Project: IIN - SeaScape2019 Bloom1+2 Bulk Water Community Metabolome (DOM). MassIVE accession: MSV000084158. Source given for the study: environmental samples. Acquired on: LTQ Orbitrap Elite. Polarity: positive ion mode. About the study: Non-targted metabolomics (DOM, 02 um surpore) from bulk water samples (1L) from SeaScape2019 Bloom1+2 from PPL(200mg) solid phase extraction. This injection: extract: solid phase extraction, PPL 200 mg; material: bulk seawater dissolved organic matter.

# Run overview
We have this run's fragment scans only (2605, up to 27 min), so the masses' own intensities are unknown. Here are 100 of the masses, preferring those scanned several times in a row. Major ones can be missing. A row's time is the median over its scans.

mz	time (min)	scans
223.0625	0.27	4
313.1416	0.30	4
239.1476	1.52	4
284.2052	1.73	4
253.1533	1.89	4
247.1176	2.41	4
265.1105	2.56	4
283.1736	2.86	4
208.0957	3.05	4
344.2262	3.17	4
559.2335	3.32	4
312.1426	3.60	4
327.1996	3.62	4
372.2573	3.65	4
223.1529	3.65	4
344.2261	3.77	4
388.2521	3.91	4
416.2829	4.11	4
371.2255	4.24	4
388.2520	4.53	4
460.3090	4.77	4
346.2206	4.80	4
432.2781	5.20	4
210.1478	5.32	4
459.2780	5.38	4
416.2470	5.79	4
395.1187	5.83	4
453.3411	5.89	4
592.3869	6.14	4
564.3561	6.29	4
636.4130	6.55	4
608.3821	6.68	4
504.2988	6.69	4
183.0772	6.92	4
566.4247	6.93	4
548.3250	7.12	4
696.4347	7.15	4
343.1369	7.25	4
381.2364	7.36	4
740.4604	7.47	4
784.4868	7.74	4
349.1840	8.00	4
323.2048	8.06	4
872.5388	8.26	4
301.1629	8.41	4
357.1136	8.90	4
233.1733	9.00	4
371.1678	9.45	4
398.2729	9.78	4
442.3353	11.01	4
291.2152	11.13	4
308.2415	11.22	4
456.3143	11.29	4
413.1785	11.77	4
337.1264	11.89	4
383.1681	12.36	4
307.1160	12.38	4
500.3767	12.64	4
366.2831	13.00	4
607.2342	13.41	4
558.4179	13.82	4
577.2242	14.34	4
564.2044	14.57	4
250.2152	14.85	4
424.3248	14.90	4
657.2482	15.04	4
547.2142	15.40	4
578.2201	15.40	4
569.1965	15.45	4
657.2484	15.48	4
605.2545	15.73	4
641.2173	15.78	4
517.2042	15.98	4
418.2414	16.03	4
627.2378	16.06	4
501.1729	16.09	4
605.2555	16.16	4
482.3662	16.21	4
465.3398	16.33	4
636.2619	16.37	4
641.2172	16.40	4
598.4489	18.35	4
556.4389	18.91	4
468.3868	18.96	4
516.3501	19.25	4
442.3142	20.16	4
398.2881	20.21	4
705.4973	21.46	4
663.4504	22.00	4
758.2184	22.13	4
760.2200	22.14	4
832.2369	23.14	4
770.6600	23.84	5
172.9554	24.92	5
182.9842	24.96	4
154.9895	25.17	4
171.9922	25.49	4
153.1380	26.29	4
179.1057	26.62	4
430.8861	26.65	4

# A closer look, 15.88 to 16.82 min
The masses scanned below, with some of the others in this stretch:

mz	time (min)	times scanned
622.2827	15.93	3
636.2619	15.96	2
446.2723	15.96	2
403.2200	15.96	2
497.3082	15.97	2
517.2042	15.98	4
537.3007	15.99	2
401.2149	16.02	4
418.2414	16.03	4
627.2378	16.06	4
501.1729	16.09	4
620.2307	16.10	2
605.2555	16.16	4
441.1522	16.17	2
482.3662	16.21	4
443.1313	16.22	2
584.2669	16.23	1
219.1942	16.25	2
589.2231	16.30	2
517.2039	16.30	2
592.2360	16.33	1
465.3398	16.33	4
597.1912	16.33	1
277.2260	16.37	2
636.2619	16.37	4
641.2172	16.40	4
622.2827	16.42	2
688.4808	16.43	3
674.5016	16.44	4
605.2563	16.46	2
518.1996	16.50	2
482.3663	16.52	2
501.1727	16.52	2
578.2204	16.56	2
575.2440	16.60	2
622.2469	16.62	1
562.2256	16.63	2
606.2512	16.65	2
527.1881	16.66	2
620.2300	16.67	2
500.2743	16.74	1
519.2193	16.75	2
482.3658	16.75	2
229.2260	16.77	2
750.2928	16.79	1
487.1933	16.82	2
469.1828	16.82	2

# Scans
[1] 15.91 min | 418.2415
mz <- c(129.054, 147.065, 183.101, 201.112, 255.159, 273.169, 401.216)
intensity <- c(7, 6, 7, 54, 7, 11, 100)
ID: Ion formula C20H36NO8+; adduct and structure open. Likely class: Carboxylic acids and derivatives.
Fragment ions:
m/z 129.054 C6H9O3+
m/z 147.065 C6H11O4+
m/z 183.101 C10H15O3+
m/z 201.112 C10H17O4+
m/z 255.159 C14H23O4+
m/z 273.169 C14H25O5+
m/z 401.216 C20H33O8+ (loss of NH3)

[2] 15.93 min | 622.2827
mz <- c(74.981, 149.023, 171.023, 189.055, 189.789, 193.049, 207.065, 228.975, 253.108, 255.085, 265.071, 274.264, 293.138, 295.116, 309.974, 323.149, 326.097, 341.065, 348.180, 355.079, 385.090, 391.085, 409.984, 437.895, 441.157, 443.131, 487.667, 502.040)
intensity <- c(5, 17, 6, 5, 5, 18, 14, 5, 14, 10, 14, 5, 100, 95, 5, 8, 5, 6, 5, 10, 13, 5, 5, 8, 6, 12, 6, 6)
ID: C31H44NO12+; most likely C31H40O12 as [M+NH4]+. No structure assigned. Likely class: Carboxylic acids and derivatives.
Fragment ions:
m/z 149.023 C8H5O3+
m/z 189.055 C11H9O3+
m/z 193.049 C10H9O4+
m/z 207.065 C11H11O4+
m/z 255.085 C12H15O6+
m/z 293.138 C16H21O5+
m/z 295.116 C15H19O6+
m/z 323.149 C17H23O6+
m/z 341.065 C18H13O7+
m/z 348.180 C19H26NO5+
m/z 391.085 C15H19O12+

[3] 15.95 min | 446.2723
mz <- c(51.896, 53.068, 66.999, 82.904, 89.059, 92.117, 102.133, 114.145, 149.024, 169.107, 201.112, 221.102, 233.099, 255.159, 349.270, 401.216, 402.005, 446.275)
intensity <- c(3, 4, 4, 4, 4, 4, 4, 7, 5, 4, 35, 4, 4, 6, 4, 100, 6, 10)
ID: Best ion formula, uncertain: C22H40NO8+.
Fragment ions:
m/z 89.059 C4H9O2+
m/z 149.024 C8H5O3+
m/z 201.112 C10H17O4+
m/z 401.216 C20H33O8+ (loss of C2H7N)
m/z 446.275 precursor

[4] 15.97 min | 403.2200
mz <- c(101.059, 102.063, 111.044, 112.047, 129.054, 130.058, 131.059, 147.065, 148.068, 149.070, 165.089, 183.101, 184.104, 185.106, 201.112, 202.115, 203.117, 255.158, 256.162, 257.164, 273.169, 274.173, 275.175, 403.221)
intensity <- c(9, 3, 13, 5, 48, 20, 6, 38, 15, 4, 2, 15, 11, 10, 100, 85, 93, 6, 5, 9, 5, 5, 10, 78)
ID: Likely magnesium adduct ion: MgC16H35N4O4S+.

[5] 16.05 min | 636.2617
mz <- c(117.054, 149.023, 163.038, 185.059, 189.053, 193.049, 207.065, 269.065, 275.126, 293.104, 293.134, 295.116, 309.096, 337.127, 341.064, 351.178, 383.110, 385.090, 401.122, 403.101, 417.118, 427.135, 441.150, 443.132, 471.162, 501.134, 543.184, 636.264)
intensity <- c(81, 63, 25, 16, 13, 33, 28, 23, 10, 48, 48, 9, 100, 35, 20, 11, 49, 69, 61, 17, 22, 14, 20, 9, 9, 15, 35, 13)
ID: Ion formula C31H42NO13+; adduct and structure open.
Fragment ions:
m/z 117.054 C5H9O3+
m/z 149.023 C8H5O3+
m/z 163.038 C9H7O3+
m/z 185.059 C12H9O2+
m/z 189.053 C11H9O3+
m/z 193.049 C10H9O4+
m/z 207.065 C11H11O4+
m/z 269.065 C12H13O7+
m/z 275.126 C16H19O4+
m/z 293.104 C18H15NO3+•
m/z 295.116 C15H19O6+
m/z 309.096 C15H17O7+
m/z 337.127 C17H21O7+
m/z 341.064 C18H13O7+
m/z 351.178 C19H27O6+
m/z 383.110 C21H19O7+
m/z 385.090 C20H17O8+
m/z 401.122 C21H21O8+
m/z 403.101 C20H19O9+
m/z 417.118 C21H21O9+
m/z 443.132 C23H23O9+
m/z 471.162 C25H27O9+
m/z 543.184 C28H31O11+
m/z 636.264 precursor

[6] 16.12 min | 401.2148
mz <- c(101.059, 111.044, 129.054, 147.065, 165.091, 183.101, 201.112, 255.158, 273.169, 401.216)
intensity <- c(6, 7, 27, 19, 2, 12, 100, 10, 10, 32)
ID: Ion formula C20H33O8+; adduct and structure open. Likely class: Carboxylic acids and derivatives.
Fragment ions:
m/z 101.059 C5H9O2+
m/z 111.044 C6H7O2+
m/z 129.054 C6H9O3+
m/z 147.065 C6H11O4+
m/z 183.101 C10H15O3+
m/z 201.112 C10H17O4+
m/z 255.158 C14H23O4+
m/z 273.169 C14H25O5+
m/z 401.216 precursor

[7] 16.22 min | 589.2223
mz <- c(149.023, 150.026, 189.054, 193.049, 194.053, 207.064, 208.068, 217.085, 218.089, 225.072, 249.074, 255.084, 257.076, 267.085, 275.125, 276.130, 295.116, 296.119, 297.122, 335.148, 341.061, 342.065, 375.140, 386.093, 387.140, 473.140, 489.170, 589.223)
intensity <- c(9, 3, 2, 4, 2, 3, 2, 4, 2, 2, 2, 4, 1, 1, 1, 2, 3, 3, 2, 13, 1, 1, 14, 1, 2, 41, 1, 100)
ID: C28H38NaO12+; most likely C28H38O12 as [M+Na]+. No structure assigned.
Fragment ions:
m/z 149.023 C8H5O3+
m/z 189.054 C11H9O3+
m/z 193.049 C10H9O4+
m/z 207.064 C11H11O4+
m/z 217.085 C13H13O3+
m/z 225.072 C9H14NaO5+
m/z 249.074 C13H13O5+
m/z 295.116 C15H19O6+
m/z 335.148 C18H23O6+
m/z 375.140 C18H24NaO7+
m/z 387.140 C19H24NaO7+
m/z 473.140 C22H26NaO10+
m/z 589.223 precursor

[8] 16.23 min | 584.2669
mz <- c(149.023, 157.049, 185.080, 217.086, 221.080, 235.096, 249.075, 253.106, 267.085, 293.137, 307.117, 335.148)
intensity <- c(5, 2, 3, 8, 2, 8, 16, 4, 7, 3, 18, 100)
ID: Comes out with scan 7, and together they fit one molecule, C28H38O12, as [M+Na]+ there and [M+NH4]+ here. That would make the ion C28H42NO12+.
Fragment ions:
m/z 149.023 C8H5O3+
m/z 217.086 C13H13O3+
m/z 235.096 C13H15O4+
m/z 249.075 C13H13O5+
m/z 267.085 C13H15O6+
m/z 307.117 C16H19O6+
m/z 335.148 C18H23O6+

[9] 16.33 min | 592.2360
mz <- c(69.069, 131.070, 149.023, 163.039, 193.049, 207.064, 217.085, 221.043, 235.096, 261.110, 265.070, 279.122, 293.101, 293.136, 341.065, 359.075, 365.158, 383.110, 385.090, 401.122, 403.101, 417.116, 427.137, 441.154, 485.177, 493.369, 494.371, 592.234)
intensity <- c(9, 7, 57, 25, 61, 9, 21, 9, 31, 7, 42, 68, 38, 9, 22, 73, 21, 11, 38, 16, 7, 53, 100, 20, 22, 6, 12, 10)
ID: Best ion formula, uncertain: C29H38NO12+.
Fragment ions:
m/z 69.069 C5H9+
m/z 131.070 C6H11O3+
m/z 149.023 C8H5O3+
m/z 163.039 C9H7O3+
m/z 193.049 C10H9O4+
m/z 207.064 C11H11O4+
m/z 217.085 C13H13O3+
m/z 221.043 C11H9O5+
m/z 235.096 C13H15O4+
m/z 265.070 C13H13O6+
m/z 279.122 C15H19O5+
m/z 293.101 C15H17O6+
m/z 341.065 C18H13O7+
m/z 359.075 C18H15O8+
m/z 365.158 C19H25O7+
m/z 385.090 C20H17O8+
m/z 401.122 C21H21O8+
m/z 403.101 C20H19O9+
m/z 417.116 C21H21O9+
m/z 427.137 C23H23O8+
m/z 441.154 C24H25O8+
m/z 592.234 precursor

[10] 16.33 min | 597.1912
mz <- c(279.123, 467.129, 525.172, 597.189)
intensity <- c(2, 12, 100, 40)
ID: Unknown.

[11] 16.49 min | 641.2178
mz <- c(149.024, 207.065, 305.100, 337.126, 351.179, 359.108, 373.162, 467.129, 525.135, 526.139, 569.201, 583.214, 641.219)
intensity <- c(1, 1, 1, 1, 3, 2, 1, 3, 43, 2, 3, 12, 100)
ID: C31H38NaO13+; most likely C31H38O13 as [M+Na]+. No structure assigned.
Fragment ions:
m/z 351.179 C19H27O6+
m/z 467.129 C23H24NaO9+
m/z 525.135 C25H26NaO11+
m/z 569.201 C30H33O11+
m/z 641.219 precursor

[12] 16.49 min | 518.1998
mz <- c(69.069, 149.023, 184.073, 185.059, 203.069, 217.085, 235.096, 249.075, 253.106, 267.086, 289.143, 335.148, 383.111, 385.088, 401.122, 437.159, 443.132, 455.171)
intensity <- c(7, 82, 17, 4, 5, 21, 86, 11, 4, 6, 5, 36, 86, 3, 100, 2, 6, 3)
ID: C26H32NO10+; most likely C26H28O10 as [M+NH4]+. No structure assigned. Likely class: Benzene and substituted derivatives.
Fragment ions:
m/z 69.069 C5H9+
m/z 149.023 C8H5O3+
m/z 185.059 C12H9O2+
m/z 203.069 C12H11O3+
m/z 217.085 C13H13O3+
m/z 235.096 C13H15O4+
m/z 249.075 C13H13O5+
m/z 253.106 C13H17O5+
m/z 267.086 C13H15O6+
m/z 289.143 C17H21O4+
m/z 335.148 C18H23O6+
m/z 383.111 C21H19O7+
m/z 401.122 C21H21O8+
m/z 443.132 C23H23O9+ (loss of C3H9NO)

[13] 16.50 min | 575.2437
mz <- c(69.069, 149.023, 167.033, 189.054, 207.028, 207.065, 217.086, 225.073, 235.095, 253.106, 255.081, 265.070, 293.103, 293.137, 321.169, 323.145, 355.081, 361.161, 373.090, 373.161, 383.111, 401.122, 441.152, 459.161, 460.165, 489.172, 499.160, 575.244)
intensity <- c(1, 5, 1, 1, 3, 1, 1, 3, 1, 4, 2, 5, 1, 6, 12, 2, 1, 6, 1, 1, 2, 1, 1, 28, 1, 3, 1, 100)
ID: C28H40NaO11+; most likely C28H40O11 as [M+Na]+. No structure assigned.
Fragment ions:
m/z 149.023 C8H5O3+
m/z 189.054 C11H9O3+
m/z 207.028 C10H7O5+
m/z 217.086 C13H13O3+
m/z 225.073 C9H14NaO5+
m/z 253.106 C13H17O5+
m/z 265.070 C13H13O6+
m/z 293.137 C16H21O5+
m/z 321.169 C18H25O5+
m/z 323.145 C15H24NaO6+
m/z 361.161 C18H26NaO6+
m/z 373.161 C19H26NaO6+
m/z 459.161 C22H28NaO9+
m/z 489.172 C23H30NaO10+ (loss of C5H10O)
m/z 575.244 precursor

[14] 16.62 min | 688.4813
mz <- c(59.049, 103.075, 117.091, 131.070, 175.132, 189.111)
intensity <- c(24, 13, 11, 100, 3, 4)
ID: C33H70NO13+; most likely C33H66O13 as [M+NH4]+. No structure assigned. Likely class: Organooxygen compounds.
Candidates for C33H66O13 [M+NH4]+, with the chance of each:
CC(O)COC(C)COC(C)COC(C)COC(C)COC(C)COC(C)COC(C)COC(C)COC(C)COC(C)C(=O)O (in silico) (0.10)
CC(O)COC(C)COC(C)COC(C)COC(C)COC(C)COC(C)COC(C)COC(C)COC(C)COCCC(=O)O (0.08)
other (0.82)
Fragment ions:
m/z 59.049 C3H7O+
m/z 103.075 C5H11O2+
m/z 117.091 C6H13O2+
m/z 131.070 C6H11O3+

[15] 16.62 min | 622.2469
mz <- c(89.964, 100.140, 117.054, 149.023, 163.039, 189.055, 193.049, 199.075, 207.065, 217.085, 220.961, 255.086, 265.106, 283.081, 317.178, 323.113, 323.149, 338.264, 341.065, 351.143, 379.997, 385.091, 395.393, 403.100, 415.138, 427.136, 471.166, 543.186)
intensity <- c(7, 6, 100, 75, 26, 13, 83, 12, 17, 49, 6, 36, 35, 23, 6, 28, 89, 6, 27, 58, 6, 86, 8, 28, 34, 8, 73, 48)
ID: Ion formula C30H40NO13+; adduct and structure open. Likely class: Carboxylic acids and derivatives.
Fragment ions:
m/z 117.054 C5H9O3+
m/z 149.023 C8H5O3+
m/z 163.039 C9H7O3+
m/z 189.055 C11H9O3+
m/z 193.049 C10H9O4+
m/z 199.075 C13H11O2+
m/z 207.065 C11H11O4+
m/z 217.085 C13H13O3+
m/z 255.086 C12H15O6+
m/z 265.106 C14H17O5+
m/z 283.081 C13H15O7+
m/z 341.065 C18H13O7+
m/z 351.143 C18H23O7+
m/z 385.091 C20H17O8+
m/z 403.100 C20H19O9+
m/z 415.138 C22H23O8+
m/z 427.136 C23H23O8+
m/z 471.166 C28H25NO6+•

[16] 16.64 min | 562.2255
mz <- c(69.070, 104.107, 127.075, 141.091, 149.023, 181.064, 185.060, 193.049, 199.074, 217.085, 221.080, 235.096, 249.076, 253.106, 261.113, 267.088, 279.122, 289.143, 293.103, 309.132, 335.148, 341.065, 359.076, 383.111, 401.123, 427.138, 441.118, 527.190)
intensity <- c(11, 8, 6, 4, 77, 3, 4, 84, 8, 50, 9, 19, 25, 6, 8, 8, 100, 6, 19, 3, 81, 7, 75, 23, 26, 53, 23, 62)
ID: C28H36NO11+; most likely C28H32O11 as [M+NH4]+. No structure assigned.
Fragment ions:
m/z 69.070 C5H9+
m/z 127.075 C7H11O2+
m/z 141.091 C8H13O2+
m/z 149.023 C8H5O3+
m/z 193.049 C10H9O4+
m/z 199.074 C13H11O2+
m/z 217.085 C13H13O3+
m/z 221.080 C12H13O4+
m/z 235.096 C13H15O4+
m/z 249.076 C13H13O5+
m/z 253.106 C13H17O5+
m/z 279.122 C15H19O5+
m/z 289.143 C17H21O4+
m/z 335.148 C18H23O6+
m/z 341.065 C18H13O7+
m/z 359.076 C18H15O8+
m/z 383.111 C21H19O7+
m/z 401.123 C21H21O8+
m/z 427.138 C23H23O8+
m/z 527.190 C28H31O10+ (loss of H2O + NH3)

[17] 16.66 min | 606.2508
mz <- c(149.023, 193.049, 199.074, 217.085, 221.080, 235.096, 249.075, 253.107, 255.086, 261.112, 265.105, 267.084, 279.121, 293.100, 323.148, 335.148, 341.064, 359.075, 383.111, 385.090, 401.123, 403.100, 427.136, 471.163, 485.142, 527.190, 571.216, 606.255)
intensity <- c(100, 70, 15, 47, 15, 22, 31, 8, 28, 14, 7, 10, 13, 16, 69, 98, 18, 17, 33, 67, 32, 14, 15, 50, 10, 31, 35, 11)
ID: C30H40NO12+; most likely C30H36O12 as [M+NH4]+. No structure assigned.
Fragment ions:
m/z 149.023 C8H5O3+
m/z 193.049 C10H9O4+
m/z 199.074 C13H11O2+
m/z 217.085 C13H13O3+
m/z 221.080 C12H13O4+
m/z 235.096 C13H15O4+
m/z 249.075 C13H13O5+
m/z 253.107 C13H17O5+
m/z 255.086 C12H15O6+
m/z 261.112 C15H17O4+
m/z 279.121 C15H19O5+
m/z 293.100 C15H17O6+
m/z 323.148 C17H23O6+
m/z 335.148 C18H23O6+
m/z 341.064 C18H13O7+
m/z 359.075 C18H15O8+
m/z 383.111 C21H19O7+
m/z 385.090 C20H17O8+
m/z 401.123 C21H21O8+
m/z 403.100 C20H19O9+
m/z 427.136 C23H23O8+
m/z 471.163 C25H27O9+
m/z 527.190 C28H31O10+
m/z 571.216 C30H35O11+ (loss of H2O + NH3)
m/z 606.255 precursor

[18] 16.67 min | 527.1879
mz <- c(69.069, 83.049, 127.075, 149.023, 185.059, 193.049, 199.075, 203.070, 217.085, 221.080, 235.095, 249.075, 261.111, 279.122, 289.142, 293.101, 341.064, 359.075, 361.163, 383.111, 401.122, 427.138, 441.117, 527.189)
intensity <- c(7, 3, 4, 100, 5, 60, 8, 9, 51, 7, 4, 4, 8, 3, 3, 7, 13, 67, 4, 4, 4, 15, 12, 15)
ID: Appears at about the same time as scan 16, and the two masses fit one molecule, C28H32O11, as [M+NH4]+ there and [M+H-H2O]+ here. The ion is then C28H31O10+.
Fragment ions:
m/z 69.069 C5H9+
m/z 127.075 C7H11O2+
m/z 149.023 C8H5O3+
m/z 185.059 C12H9O2+
m/z 193.049 C10H9O4+
m/z 199.075 C13H11O2+
m/z 203.070 C12H11O3+
m/z 217.085 C13H13O3+
m/z 221.080 C12H13O4+
m/z 261.111 C15H17O4+
m/z 293.101 C15H17O6+
m/z 341.064 C18H13O7+
m/z 359.075 C18H15O8+
m/z 361.163 C20H25O6+
m/z 401.122 C21H21O8+
m/z 427.138 C23H23O8+
m/z 441.117 C23H21O9+ (loss of C5H10O)
m/z 527.189 precursor

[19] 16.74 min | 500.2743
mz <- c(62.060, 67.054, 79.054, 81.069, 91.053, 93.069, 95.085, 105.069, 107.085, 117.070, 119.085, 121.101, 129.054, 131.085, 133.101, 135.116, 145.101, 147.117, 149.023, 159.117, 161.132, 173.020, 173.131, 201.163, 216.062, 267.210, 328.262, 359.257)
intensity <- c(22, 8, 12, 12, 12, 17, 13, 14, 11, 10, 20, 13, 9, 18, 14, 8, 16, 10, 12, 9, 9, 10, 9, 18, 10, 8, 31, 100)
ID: LPE 20:5, C25H42NO7P, [M+H]+; lysophosphatidylethanolamine by its class-specific fragments.
Fragment ions:
m/z 62.060 C2H8NO+
m/z 67.054 C5H7+
m/z 79.054 C6H7+
m/z 81.069 C6H9+
m/z 91.053 C7H7+
m/z 93.069 C7H9+
m/z 95.085 C7H11+
m/z 105.069 C8H9+
m/z 107.085 C8H11+
m/z 117.070 C9H9+
m/z 119.085 C9H11+
m/z 121.101 C9H13+
m/z 129.054 C6H9O3+
m/z 131.085 C10H11+
m/z 133.101 C10H13+
m/z 135.116 C10H15+
m/z 145.101 C11H13+
m/z 147.117 C11H15+
m/z 149.023 C8H5O3+
m/z 159.117 C12H15+
m/z 161.132 C12H17+
m/z 173.020 C3H10O6P+
m/z 173.131 C13H17+
m/z 201.163 C15H21+
m/z 216.062 C5H15NO6P+
m/z 267.210 C20H27+
m/z 328.262 C22H34NO+
m/z 359.257 C23H35O3+

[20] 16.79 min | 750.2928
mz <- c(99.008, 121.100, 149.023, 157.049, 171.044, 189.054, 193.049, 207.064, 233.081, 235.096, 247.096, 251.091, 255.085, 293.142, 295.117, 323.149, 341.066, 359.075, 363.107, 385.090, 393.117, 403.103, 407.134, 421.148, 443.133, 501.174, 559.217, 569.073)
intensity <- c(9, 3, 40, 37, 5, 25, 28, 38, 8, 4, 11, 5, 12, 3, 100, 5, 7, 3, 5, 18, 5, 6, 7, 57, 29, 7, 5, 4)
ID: Low-mass fragments fit 157.049 C7H9O4+, 99.008 C4H3O3+.

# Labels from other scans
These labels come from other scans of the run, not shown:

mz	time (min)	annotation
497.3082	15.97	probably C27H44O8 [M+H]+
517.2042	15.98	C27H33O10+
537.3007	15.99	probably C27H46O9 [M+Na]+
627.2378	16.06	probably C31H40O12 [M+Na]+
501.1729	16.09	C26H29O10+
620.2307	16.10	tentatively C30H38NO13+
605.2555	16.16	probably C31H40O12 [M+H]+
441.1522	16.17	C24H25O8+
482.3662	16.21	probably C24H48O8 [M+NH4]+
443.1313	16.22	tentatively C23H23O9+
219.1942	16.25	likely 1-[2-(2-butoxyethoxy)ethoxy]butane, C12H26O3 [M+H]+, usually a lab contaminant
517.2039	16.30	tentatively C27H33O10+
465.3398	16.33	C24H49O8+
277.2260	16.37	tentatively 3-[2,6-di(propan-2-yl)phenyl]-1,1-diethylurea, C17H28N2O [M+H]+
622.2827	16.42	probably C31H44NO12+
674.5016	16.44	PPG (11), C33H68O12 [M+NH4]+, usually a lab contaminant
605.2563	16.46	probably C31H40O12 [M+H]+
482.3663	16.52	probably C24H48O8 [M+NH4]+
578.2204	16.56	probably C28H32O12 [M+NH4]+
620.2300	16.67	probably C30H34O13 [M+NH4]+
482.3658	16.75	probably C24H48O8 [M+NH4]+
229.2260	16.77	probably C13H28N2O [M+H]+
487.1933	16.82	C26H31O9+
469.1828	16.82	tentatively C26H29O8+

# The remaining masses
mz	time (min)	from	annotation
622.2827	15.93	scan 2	probably C31H40O12 [M+NH4]+
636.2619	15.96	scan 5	C31H42NO13+
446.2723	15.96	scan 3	tentatively C22H40NO8+
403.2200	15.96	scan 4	probably a magnesium adduct ion
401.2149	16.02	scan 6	C20H33O8+
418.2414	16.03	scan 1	C20H36NO8+
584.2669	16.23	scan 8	probably C28H38O12 [M+NH4]+
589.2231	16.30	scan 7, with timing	probably [M+Na]+ of the molecule that gives 584.2669 (C28H38O12)
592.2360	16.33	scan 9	tentatively C29H38NO12+
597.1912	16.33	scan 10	unassigned
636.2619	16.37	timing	probably [M+NH4]+ of the molecule that gives 641.2172 (C31H38O13)
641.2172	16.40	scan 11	probably C31H38O13 [M+Na]+
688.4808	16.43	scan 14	probably C33H66O13 [M+NH4]+
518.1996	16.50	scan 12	probably C26H28O10 [M+NH4]+
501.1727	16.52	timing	probably [M+H]+ of the molecule that gives 518.1996 (C26H28O10)
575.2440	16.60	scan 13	probably C28H40O11 [M+Na]+
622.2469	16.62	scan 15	C30H40NO13+
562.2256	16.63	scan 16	probably C28H32O11 [M+NH4]+
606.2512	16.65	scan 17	probably C30H36O12 [M+NH4]+
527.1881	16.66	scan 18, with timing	probably [M+H-H2O]+ of the molecule that gives 562.2256 (C28H32O11)
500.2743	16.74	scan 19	LPE 20:5, C25H42NO7P [M+H]+
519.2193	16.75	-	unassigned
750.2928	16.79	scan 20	unassigned

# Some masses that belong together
- At 16.23 min, 2 masses probably come from one molecule, C28H38O12: 584.2669 [M+NH4]+ and 589.2231 [M+Na]+.
- At 16.40 min, 2 masses probably come from one molecule, C31H38O13: 641.2172 [M+Na]+ and 636.2619 [M+NH4]+.
- At 16.50 min, 2 masses probably come from one molecule, C26H28O10: 518.1996 [M+NH4]+ and 501.1727 [M+H]+.
- At 16.63 min, 2 masses probably come from one molecule, C28H32O11: 562.2256 [M+NH4]+ and 527.1881 [M+H-H2O]+.